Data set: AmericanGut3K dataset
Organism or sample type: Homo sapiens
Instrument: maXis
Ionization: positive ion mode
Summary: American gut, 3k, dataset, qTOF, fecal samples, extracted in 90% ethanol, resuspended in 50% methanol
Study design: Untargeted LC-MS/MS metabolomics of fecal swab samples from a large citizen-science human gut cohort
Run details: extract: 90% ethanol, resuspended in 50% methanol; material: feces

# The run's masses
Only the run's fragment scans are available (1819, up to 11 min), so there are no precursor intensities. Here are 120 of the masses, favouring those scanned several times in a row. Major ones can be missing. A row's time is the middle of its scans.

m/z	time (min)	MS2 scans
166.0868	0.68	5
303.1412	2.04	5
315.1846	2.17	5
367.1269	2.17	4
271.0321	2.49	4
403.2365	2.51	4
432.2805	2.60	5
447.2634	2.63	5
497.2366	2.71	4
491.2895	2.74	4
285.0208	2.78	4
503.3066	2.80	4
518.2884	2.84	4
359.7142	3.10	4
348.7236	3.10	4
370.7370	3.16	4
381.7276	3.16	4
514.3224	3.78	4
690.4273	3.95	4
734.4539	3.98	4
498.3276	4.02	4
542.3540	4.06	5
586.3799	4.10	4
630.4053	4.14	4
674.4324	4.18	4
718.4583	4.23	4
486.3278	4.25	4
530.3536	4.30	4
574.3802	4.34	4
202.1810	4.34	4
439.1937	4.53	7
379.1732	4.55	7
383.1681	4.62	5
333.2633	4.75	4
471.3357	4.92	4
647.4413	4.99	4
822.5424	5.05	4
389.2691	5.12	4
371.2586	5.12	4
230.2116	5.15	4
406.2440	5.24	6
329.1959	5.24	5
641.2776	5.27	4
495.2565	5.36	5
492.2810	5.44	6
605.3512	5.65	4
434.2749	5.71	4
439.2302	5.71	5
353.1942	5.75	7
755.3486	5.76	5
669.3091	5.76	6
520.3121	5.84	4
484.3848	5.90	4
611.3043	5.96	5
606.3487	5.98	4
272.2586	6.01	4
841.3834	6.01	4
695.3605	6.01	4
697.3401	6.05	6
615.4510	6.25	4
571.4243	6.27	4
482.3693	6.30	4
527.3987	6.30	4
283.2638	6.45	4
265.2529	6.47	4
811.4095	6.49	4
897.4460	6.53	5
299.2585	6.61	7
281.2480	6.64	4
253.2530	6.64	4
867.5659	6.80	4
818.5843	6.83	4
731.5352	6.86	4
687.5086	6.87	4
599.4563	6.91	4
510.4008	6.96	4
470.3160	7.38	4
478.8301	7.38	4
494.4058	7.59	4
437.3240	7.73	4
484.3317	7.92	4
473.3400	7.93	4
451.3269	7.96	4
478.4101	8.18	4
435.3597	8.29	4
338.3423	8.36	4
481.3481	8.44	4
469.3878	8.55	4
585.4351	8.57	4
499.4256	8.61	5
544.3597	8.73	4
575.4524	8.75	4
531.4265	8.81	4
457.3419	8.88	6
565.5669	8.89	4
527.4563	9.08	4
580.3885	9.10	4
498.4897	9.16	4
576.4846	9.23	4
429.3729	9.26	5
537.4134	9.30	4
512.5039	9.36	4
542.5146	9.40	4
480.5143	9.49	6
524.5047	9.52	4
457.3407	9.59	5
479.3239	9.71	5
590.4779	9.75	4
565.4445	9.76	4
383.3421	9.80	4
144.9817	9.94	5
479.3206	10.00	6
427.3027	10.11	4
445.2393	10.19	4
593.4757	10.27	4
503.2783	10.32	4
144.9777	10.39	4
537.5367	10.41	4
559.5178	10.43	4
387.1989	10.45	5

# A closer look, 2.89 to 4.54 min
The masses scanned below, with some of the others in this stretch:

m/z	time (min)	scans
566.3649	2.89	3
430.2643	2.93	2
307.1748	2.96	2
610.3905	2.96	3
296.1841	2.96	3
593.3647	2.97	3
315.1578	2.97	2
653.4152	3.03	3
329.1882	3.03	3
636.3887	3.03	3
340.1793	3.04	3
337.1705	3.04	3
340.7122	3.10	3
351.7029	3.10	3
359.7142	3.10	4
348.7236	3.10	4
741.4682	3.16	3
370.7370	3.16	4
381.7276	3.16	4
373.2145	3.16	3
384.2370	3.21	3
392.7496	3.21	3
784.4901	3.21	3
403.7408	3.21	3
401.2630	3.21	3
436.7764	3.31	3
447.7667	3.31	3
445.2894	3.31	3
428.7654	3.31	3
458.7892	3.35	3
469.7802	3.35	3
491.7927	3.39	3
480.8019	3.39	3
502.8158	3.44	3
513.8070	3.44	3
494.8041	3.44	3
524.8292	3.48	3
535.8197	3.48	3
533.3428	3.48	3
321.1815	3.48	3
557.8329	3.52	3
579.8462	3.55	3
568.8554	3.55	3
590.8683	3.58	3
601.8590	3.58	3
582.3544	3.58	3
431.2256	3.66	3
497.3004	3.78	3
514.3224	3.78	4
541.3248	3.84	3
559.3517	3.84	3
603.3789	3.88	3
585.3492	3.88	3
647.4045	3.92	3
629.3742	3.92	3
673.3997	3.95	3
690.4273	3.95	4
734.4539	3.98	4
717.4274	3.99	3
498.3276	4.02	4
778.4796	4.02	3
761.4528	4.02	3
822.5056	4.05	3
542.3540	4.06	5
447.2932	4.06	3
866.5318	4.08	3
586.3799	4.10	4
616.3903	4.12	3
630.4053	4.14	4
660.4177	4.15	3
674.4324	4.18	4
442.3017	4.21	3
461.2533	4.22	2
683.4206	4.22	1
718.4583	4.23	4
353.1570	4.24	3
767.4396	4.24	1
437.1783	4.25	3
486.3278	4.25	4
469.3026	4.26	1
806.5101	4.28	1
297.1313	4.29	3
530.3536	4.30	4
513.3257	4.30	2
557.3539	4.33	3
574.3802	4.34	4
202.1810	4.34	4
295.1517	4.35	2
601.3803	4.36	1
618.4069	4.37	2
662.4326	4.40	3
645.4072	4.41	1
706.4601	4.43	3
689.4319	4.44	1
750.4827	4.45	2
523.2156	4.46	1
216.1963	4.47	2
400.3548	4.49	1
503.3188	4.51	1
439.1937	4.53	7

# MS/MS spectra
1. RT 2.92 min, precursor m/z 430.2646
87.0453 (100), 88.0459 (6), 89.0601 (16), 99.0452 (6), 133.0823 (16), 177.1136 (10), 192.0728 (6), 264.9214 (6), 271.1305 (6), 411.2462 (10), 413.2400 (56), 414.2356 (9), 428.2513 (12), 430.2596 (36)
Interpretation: Ion formula probably C18H40NO10+. This ion alone may not settle the call.

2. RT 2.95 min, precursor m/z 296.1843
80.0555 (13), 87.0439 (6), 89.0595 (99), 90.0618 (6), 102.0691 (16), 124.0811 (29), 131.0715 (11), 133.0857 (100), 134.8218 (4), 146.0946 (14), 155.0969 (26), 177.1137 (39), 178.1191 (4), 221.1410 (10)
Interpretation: Ion C16H26NO4+, likely [M+H]+ of C16H25NO4; structure open. This scan alone may not settle the call. (p = 0.74).
Peak assignments:
- 87.0439 C4H7O2+

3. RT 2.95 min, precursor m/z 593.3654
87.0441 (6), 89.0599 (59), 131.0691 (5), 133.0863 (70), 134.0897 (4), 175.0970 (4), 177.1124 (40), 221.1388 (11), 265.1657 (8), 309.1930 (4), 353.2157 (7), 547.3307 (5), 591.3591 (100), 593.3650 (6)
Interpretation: By mass alone: 89.0599 C4H9O2+, 87.0441 C4H7O2+. Possible markers: 89.0599 (polyethylene glycol unit). No formula scored well. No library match.

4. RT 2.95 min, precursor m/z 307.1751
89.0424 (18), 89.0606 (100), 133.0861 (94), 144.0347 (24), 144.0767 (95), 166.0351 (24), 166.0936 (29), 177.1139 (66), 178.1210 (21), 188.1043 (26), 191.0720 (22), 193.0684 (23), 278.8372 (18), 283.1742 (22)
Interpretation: No formula scored well. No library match.

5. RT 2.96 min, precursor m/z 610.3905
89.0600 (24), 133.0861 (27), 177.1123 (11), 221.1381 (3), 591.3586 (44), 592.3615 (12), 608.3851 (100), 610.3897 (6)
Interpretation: By mass alone: 89.0600 C4H9O2+. Possible markers: 89.0600 (polyethylene glycol unit). No formula scored well. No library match.

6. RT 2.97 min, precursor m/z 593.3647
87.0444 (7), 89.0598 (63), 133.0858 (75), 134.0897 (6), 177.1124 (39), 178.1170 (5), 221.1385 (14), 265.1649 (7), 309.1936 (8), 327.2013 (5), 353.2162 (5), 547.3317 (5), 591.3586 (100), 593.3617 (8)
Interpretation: By mass alone: 89.0598 C4H9O2+, 87.0444 C4H7O2+. Possible markers: 89.0598 (polyethylene glycol unit). No formula scored well. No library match.

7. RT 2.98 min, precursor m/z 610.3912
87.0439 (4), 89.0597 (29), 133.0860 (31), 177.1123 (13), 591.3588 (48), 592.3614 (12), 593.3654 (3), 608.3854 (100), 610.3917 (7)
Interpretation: By mass alone: 89.0597 C4H9O2+. Possible markers: 89.0597 (polyethylene glycol unit). No formula scored well. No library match.

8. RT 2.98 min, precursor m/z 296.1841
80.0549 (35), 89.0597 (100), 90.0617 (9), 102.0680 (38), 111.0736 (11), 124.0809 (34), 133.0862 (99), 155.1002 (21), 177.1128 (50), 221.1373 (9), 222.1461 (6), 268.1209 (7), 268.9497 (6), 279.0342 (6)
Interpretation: Ion formula probably C16H26NO4+. This scan alone may not settle the call. (p = 0.74)

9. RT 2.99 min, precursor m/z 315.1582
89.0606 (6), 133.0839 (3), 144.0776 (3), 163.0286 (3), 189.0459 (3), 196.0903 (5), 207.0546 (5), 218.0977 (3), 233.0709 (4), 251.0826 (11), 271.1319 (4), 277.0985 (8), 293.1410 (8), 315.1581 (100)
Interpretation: Ion formula probably C19H23O4+. This scan alone may not settle the call.

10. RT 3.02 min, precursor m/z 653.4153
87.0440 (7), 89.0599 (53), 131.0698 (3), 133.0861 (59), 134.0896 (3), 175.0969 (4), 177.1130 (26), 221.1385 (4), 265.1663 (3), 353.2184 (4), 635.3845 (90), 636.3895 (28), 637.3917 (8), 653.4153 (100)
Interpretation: By mass alone: 89.0599 C4H9O2+, 87.0440 C4H7O2+. Possible markers: 89.0599 (polyethylene glycol unit). No formula scored well. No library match.

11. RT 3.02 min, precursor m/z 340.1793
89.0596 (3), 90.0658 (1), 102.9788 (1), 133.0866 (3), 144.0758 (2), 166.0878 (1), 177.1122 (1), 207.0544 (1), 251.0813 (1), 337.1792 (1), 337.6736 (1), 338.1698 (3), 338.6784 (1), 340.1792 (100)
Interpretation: By mass alone: 144.0758 C5H10N3O2+, 89.0596 C4H9O2+. Possible markers: 89.0596 (polyethylene glycol unit). No formula scored well. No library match.

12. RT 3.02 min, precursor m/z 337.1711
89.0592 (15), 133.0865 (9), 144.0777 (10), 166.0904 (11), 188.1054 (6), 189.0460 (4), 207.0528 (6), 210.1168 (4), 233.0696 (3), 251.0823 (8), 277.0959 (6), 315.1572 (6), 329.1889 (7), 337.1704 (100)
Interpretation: By mass alone: 89.0592 C4H9O2+. Possible markers: 89.0592 (polyethylene glycol unit). No formula scored well. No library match.

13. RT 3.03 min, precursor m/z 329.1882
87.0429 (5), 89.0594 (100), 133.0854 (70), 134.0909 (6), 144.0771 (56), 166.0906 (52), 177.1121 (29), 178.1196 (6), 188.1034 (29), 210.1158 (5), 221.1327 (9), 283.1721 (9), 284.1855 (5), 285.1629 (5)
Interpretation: Ion formula probably C19H25N2O3+. This scan alone may not settle the call. (p = 0.73).
Peak assignments:
- 221.1327 C17H17+
- 87.0429 C4H7O2+

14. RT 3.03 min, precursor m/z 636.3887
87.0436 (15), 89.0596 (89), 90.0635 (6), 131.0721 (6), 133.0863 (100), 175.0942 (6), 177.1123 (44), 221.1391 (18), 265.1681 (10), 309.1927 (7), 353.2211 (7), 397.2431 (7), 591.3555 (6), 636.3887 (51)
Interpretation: By mass alone: 89.0596 C4H9O2+, 87.0436 C4H7O2+. Possible markers: 89.0596 (polyethylene glycol unit). No formula scored well. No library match.

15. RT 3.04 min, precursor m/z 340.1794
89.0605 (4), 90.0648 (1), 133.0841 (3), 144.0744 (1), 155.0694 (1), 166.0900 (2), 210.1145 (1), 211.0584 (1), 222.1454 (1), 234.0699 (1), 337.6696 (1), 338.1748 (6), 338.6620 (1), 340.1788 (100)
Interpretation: By mass alone: 89.0605 C4H9O2+. Possible markers: 89.0605 (polyethylene glycol unit). No formula scored well. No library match.

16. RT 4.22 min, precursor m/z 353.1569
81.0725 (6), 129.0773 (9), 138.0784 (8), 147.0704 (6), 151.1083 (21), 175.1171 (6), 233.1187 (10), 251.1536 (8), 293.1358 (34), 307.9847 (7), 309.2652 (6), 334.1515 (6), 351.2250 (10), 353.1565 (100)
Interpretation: Ion formula probably C16H26NaO7+.

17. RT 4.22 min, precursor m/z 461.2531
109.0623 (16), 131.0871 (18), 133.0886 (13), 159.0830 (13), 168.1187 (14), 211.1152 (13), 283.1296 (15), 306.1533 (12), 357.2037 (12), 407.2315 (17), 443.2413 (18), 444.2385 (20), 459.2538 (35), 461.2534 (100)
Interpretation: Ion formula C26H37O7+; adduct and structure open. This scan alone may not settle the call. Much of the strong signal is not assigned to this ion.

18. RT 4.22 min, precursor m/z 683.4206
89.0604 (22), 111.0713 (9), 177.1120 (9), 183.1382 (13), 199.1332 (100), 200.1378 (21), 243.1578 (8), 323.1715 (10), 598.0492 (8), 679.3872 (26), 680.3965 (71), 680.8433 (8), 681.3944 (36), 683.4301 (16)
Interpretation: Ion formula probably C33H63O14+.

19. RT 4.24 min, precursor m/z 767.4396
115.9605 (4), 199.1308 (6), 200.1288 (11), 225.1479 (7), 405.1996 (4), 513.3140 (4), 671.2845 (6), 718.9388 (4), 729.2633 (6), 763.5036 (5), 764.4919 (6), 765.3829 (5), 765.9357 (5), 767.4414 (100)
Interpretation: No formula scored well. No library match.

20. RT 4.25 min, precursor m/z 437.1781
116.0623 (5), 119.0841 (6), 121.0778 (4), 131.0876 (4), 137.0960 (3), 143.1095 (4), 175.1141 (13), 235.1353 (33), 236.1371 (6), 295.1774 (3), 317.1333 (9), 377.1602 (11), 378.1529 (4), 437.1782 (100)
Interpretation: Ion formula C20H30NaO9+; adduct and structure open. This scan alone may not settle the call.

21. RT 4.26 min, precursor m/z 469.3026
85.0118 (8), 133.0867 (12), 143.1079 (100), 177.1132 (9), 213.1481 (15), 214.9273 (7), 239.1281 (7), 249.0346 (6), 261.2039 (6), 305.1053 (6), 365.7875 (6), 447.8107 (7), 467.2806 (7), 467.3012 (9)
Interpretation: Ion formula probably C22H45O10+. This scan alone may not settle the call.

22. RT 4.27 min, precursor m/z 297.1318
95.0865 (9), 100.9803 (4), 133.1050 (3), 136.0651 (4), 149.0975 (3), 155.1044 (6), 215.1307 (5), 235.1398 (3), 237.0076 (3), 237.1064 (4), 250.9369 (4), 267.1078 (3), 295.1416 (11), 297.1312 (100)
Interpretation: Ion formula probably C13H22NaO6+. This scan alone may not settle the call.

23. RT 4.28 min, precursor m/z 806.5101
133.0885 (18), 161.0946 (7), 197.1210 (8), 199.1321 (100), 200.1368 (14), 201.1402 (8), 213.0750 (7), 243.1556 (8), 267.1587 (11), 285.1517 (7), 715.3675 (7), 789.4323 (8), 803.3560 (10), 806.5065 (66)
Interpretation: No formula scored well. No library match.

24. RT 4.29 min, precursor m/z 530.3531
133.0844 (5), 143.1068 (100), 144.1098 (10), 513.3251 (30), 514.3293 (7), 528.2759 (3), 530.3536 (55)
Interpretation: Likely CCCCCC(=O)OCCOCCOCCOCCOCCOCCOCCOCCOCCO (C24H48O11, [M+NH4]+). (p = 0.72).
Peak assignments:
- 530.3536 C24H52NO11+ (precursor)
- 513.3251 C24H49O11+ (NH3 lost)
- 143.1068 C8H15O2+ (*CCOC(=O)CCCCC)
Ranked candidates for C24H48O11 [M+NH4]+:
- CCCCCC(=O)OCCOCCOCCOCCOCCOCCOCCOCCOCCO: 72%
- not listed: 28%

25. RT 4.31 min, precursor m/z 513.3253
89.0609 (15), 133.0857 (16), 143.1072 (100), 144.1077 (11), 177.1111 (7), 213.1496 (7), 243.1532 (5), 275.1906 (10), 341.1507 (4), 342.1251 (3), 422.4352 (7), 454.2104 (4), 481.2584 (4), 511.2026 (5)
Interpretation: Elutes with scan 24, and together they fit one molecule, C24H48O11, as [M+NH4]+ there and [M+H]+ here. So this ion is probably C24H49O11+.
Peak assignments:
- 177.1111 C8H17O4+
- 143.1072 C8H15O2+

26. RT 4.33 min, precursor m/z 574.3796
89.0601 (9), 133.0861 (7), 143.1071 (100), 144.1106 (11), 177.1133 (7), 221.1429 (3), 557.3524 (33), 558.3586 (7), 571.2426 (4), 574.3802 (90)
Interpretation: [M+NH4]+ of C26H52O12; best candidate, uncertain: CCCCCC(=O)OCCOCCOCCOCCOCCOCCOCCOCCOCCOCCO. (p = 0.69). Class: Fatty Acyls.
Peak assignments:
- 574.3802 C26H56NO12+ (precursor)
- 557.3524 C26H53O12+ (NH3 lost)
- 143.1071 C8H15O2+
- 89.0601 C4H9O2+
Ranked candidates for C26H52O12 [M+NH4]+:
- CCCCCC(=O)OCCOCCOCCOCCOCCOCCOCCOCCOCCOCCO: 69%
- CCC(C)(C)C(=O)OCCOCCOCCOCCOCCOCCOCCOCCOCCOCCO: 4%
- not listed: 27%

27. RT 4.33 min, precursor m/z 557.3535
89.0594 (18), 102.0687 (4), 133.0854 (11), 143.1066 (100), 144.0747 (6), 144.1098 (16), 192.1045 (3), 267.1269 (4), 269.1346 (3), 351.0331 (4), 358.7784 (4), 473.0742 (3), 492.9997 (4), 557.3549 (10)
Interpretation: Elutes with scan 26, and together they fit one molecule, C26H52O12, as [M+NH4]+ there and [M+H]+ here. That would make the ion C26H53O12+.
Peak assignments:
- 557.3549 C26H53O12+ (precursor)
- 143.1066 C8H15O2+
- 89.0594 C4H9O2+

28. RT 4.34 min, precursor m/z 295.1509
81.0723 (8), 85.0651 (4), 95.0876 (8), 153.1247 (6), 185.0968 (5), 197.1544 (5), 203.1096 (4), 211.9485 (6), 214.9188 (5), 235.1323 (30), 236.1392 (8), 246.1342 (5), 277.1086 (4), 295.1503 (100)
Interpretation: Ion formula C14H24NaO5+; adduct and structure open. This scan alone may not settle the call.

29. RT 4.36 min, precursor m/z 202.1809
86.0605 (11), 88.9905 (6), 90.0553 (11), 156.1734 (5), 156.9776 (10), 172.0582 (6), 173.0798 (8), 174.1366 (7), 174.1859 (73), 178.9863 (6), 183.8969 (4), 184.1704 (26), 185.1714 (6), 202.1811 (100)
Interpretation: [M+H]+ of C11H23NO2; best candidate, uncertain: CCCCCC(CC)NC(C)C(=O)O. (p = 0.62).
Peak assignments:
- 202.1811 C11H24NO2+ (precursor)
- 174.1859 C10H24NO+ (CO lost)
- 156.1734 C10H22N+ (CH2O2 lost)
- 90.0553 C3H8NO2+
- 86.0605 C4H8NO+
Ranked candidates for C11H23NO2 [M+H]+:
- CCCCCC(CC)NC(C)C(=O)O: 62%
- not listed: 38%

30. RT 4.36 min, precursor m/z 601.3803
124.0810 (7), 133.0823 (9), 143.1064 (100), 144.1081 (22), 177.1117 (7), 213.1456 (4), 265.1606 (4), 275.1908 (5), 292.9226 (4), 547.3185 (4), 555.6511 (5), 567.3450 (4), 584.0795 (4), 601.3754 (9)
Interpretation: Ion formula probably C28H57O13+. (p = 0.83).
Peak assignments:
- 601.3754 C28H57O13+ (precursor)
- 177.1117 C8H17O4+
- 143.1064 C8H15O2+
Ranked candidates for C28H56O13 [M+H]+:
- CCC(C)(C)C(=O)OCCOCCOCCOCCOCCOCCOCCOCCOCCOCCOCCO: 15%
- CCCCCC(=O)OCCOCCOCCOCCOCCOCCOCCOCCOCCOCCOCCO: 4%
- not listed: 81%

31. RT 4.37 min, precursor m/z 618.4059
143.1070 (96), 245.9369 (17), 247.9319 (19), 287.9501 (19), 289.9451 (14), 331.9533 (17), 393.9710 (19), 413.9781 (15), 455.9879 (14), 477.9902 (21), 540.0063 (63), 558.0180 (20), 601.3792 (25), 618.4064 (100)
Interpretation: Ion C28H60NO13+, likely [M+NH4]+ of C28H56O13; structure open.

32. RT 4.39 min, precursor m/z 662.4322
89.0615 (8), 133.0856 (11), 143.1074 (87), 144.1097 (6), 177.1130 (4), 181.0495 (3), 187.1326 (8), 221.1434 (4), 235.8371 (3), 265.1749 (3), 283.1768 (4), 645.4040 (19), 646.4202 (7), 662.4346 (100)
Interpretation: Ion formula C30H64NO14+; adduct and structure open. This scan alone may not settle the call.

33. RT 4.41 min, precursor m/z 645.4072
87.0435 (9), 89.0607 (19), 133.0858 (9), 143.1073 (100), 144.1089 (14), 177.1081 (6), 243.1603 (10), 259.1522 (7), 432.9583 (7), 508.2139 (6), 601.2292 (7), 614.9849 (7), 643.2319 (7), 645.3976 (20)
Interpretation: Ion formula probably C30H61O14+. (p = 0.58).
Peak assignments:
- 645.3976 C30H61O14+ (precursor)
- 259.1522 C13H23O5+
- 143.1073 C8H15O2+
- 87.0435 C4H7O2+
Ranked candidates for C30H60O14 [M+H]+:
- CCCCCC(=O)OCCOCCOCCOCCOCCOCCOCCOCCOCCOCCOCCOCCO: 10%
- not listed: 90%

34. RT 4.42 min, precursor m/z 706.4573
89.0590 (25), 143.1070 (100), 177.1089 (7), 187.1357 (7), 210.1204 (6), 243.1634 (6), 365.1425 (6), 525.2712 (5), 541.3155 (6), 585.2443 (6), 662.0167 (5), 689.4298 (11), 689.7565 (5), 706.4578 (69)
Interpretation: Ion formula probably C32H68NO15+. This scan alone may not settle the call. (p = 0.81).
Peak assignments:
- 706.4578 C32H68NO15+ (precursor)
- 689.4298 C32H65O15+ (NH3 lost)
- 365.1425 C15H25O10+
- 143.1070 C8H15O2+
- 89.0590 C4H9O2+

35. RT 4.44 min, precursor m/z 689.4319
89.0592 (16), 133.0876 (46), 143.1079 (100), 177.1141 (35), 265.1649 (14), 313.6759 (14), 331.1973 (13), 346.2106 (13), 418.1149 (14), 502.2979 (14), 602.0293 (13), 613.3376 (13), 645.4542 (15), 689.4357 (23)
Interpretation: Ion formula probably C32H65O15+. This ion alone may not settle the call. Much of the strong signal is not assigned to this ion.

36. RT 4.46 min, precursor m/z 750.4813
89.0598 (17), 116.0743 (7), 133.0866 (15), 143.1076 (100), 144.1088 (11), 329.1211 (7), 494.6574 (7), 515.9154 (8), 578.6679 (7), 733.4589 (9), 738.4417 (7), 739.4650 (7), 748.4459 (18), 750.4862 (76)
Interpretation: Ion formula probably C34H72NO16+. This scan alone may not settle the call.

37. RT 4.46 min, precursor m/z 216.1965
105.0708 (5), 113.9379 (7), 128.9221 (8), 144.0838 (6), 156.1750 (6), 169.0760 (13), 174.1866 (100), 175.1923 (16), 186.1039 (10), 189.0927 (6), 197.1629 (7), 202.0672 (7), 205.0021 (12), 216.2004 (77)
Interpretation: Neutral losses: C2H2O to 174.1866. By mass alone: 156.1750 C10H22N+. No formula scored well. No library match.

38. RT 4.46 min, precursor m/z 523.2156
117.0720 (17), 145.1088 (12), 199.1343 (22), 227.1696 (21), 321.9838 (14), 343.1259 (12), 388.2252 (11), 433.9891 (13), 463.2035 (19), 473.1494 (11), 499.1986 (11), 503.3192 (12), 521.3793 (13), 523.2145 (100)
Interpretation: Ion formula probably C24H36NaO11+. This scan alone may not settle the call.

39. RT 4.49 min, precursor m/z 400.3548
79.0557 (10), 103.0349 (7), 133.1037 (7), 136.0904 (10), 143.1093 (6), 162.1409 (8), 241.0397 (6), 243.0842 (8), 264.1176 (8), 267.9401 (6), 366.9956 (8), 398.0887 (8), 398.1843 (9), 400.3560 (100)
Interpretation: Ion formula probably C27H46NO+. This scan alone may not settle the call.

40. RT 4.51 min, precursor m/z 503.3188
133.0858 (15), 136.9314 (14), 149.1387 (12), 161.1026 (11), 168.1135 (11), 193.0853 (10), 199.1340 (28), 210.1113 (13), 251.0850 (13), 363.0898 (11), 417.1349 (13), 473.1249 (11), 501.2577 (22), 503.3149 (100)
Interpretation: By mass alone: 149.1387 C5H17N4O+. No formula scored well. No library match.

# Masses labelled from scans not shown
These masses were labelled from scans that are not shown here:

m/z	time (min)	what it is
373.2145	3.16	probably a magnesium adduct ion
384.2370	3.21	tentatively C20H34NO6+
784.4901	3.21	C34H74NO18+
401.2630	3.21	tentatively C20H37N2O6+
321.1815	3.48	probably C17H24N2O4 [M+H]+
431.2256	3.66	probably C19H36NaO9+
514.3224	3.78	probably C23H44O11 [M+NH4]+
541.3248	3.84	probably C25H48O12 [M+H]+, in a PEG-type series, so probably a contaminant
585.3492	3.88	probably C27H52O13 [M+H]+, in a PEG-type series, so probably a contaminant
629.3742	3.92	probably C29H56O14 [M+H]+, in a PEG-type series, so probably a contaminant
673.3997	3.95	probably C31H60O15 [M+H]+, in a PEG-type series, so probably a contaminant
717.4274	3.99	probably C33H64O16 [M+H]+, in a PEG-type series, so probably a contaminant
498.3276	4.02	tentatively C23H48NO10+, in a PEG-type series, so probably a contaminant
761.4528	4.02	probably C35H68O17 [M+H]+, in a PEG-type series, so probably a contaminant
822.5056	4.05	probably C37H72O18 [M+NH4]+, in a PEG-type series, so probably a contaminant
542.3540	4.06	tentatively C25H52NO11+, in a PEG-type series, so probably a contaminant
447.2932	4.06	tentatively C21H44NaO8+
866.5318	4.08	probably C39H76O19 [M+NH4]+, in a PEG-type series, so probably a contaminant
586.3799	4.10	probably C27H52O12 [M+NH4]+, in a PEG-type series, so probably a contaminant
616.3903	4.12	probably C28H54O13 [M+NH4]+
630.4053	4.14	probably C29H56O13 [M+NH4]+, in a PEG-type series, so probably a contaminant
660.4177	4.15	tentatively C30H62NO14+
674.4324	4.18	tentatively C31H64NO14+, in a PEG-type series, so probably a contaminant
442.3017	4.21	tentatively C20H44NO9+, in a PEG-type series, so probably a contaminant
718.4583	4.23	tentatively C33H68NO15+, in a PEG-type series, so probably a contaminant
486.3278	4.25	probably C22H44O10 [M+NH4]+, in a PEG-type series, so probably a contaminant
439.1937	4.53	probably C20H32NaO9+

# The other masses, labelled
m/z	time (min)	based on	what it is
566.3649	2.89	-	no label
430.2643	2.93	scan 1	tentatively C18H40NO10+
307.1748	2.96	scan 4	no label
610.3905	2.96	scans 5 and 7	no label
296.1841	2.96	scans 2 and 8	probably C16H25NO4 [M+H]+
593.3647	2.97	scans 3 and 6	no label
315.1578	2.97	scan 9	tentatively C19H23O4+
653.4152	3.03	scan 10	no label
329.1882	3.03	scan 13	tentatively C19H25N2O3+
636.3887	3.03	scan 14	no label
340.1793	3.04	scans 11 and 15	no label
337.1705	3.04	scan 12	no label
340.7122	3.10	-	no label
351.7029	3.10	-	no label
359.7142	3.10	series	probably an ethoxylated polymer, in a series 44.026 Da apart in neutral mass
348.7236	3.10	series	probably an ethoxylated polymer, in a series 44.026 Da apart in neutral mass
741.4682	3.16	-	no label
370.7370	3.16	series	probably an ethoxylated polymer, in a series 44.026 Da apart in neutral mass
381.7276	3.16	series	probably an ethoxylated polymer, in a series 44.026 Da apart in neutral mass
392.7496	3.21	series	probably an ethoxylated polymer, in a series 44.026 Da apart in neutral mass
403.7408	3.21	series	probably an ethoxylated polymer, in a series 44.026 Da apart in neutral mass
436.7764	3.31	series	probably an ethoxylated polymer, in a series 44.026 Da apart in neutral mass
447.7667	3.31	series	probably an ethoxylated polymer, in a series 44.026 Da apart in neutral mass
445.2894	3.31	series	probably an ethoxylated polymer, in a series 44.026 Da apart in neutral mass
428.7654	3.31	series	probably an ethoxylated polymer, in a series 44.026 Da apart in neutral mass
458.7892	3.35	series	probably an ethoxylated polymer, in a series 44.026 Da apart in neutral mass
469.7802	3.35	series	probably an ethoxylated polymer, in a series 44.026 Da apart in neutral mass
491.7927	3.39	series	probably an ethoxylated polymer, in a series 44.026 Da apart in neutral mass
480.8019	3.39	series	probably an ethoxylated polymer, in a series 44.026 Da apart in neutral mass
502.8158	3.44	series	probably an ethoxylated polymer, in a series 44.026 Da apart in neutral mass
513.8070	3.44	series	probably an ethoxylated polymer, in a series 44.026 Da apart in neutral mass
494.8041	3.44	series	probably an ethoxylated polymer, in a series 44.026 Da apart in neutral mass
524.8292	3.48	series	probably an ethoxylated polymer, in a series 44.026 Da apart in neutral mass
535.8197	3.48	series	probably an ethoxylated polymer, in a series 44.026 Da apart in neutral mass
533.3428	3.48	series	probably an ethoxylated polymer, in a series 44.026 Da apart in neutral mass
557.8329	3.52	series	probably an ethoxylated polymer, in a series 44.026 Da apart in neutral mass
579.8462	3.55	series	probably an ethoxylated polymer, in a series 44.026 Da apart in neutral mass
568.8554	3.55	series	probably an ethoxylated polymer, in a series 44.026 Da apart in neutral mass
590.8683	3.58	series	probably an ethoxylated polymer, in a series 44.026 Da apart in neutral mass
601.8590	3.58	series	probably an ethoxylated polymer, in a series 44.026 Da apart in neutral mass
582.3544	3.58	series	probably an ethoxylated polymer, in a series 44.026 Da apart in neutral mass
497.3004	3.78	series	probably an ethoxylated polymer, in a series 44.026 Da apart in neutral mass
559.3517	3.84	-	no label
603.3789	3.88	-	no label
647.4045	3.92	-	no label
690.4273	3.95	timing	probably [M+NH4]+ of the molecule that gives 673.3997 (C31H60O15), in a PEG-type series, so probably a contaminant
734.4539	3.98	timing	probably [M+NH4]+ of the molecule that gives 717.4274 (C33H64O16), in a PEG-type series, so probably a contaminant
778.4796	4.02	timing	probably [M+NH4]+ of the molecule that gives 761.4528 (C35H68O17), in a PEG-type series, so probably a contaminant
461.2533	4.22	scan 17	probably C26H37O7+ (the spectrum may be mixed)
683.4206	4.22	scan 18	tentatively C33H63O14+
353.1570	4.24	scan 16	tentatively C16H26NaO7+
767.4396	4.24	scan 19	no label
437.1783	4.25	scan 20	probably C20H30NaO9+
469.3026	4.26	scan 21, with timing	probably [M+H]+ of the molecule that gives 486.3278 (C22H44O10), in a PEG-type series, so probably a contaminant
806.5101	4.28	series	probably an ethoxylated polymer, in a series 44.026 Da apart in neutral mass
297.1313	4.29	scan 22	tentatively C13H22NaO6+
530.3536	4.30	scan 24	likely CCCCCC(=O)OCCOCCOCCOCCOCCOCCOCCOCCOCCO, C24H48O11 [M+NH4]+, usually a lab contaminant
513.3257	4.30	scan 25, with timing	probably [M+H]+ of the molecule that gives 530.3536 (likely CCCCCC(=O)OCCOCCOCCOCCOCCOCCOCCOCCOCCO), usually a lab contaminant
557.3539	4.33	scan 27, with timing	probably [M+H]+ of the molecule that gives 574.3802 (tentatively CCCCCC(=O)OCCOCCOCCOCCOCCOCCOCCOCCOCCOCCO), usually a lab contaminant
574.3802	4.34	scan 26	tentatively CCCCCC(=O)OCCOCCOCCOCCOCCOCCOCCOCCOCCOCCO, C26H52O12 [M+NH4]+, usually a lab contaminant
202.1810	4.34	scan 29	tentatively CCCCCC(CC)NC(C)C(=O)O, C11H23NO2 [M+H]+
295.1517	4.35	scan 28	probably C14H24NaO5+
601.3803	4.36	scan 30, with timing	probably [M+H]+ of the molecule that gives 618.4069 (C28H56O13), in a PEG-type series, so probably a contaminant
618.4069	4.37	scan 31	probably C28H56O13 [M+NH4]+, in a PEG-type series, so probably a contaminant
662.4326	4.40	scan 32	probably C30H64NO14+, in a PEG-type series, so probably a contaminant
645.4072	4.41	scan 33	tentatively C30H61O14+, in a PEG-type series, so probably a contaminant
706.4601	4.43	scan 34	tentatively C32H68NO15+, in a PEG-type series, so probably a contaminant
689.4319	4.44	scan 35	tentatively C32H65O15+ (the spectrum may be mixed), in a PEG-type series, so probably a contaminant
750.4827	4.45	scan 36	tentatively C34H72NO16+, in a PEG-type series, so probably a contaminant
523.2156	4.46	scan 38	tentatively C24H36NaO11+
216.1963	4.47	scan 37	no label
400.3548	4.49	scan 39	tentatively C27H46NO+
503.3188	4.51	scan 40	no label

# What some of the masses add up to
- At 3.95 min, 2 masses probably come from one molecule, C31H60O15, in a PEG-type series, so probably a contaminant: 673.3997 [M+H]+ and 690.4273 [M+NH4]+.
- At 3.99 min, 2 masses probably come from one molecule, C33H64O16, in a PEG-type series, so probably a contaminant: 717.4274 [M+H]+ and 734.4539 [M+NH4]+.
- At 4.02 min, 2 masses probably come from one molecule, C35H68O17, in a PEG-type series, so probably a contaminant: 761.4528 [M+H]+ and 778.4796 [M+NH4]+.
- At 4.25 min, 2 masses probably come from one molecule, C22H44O10, in a PEG-type series, so probably a contaminant: 486.3278 [M+NH4]+ and 469.3026 [M+H]+.
- At 4.30 min, 2 masses probably come from one molecule, likely CCCCCC(=O)OCCOCCOCCOCCOCCOCCOCCOCCOCCO (C24H48O11), usually a lab contaminant: 530.3536 [M+NH4]+ and 513.3257 [M+H]+.
- At 4.34 min, 2 masses probably come from one molecule, tentatively CCCCCC(=O)OCCOCCOCCOCCOCCOCCOCCOCCOCCOCCO (C26H52O12), usually a lab contaminant: 574.3802 [M+NH4]+ and 557.3539 [M+H]+.
- At 4.37 min, 2 masses probably come from one molecule, C28H56O13, in a PEG-type series, so probably a contaminant: 618.4069 [M+NH4]+ and 601.3803 [M+H]+.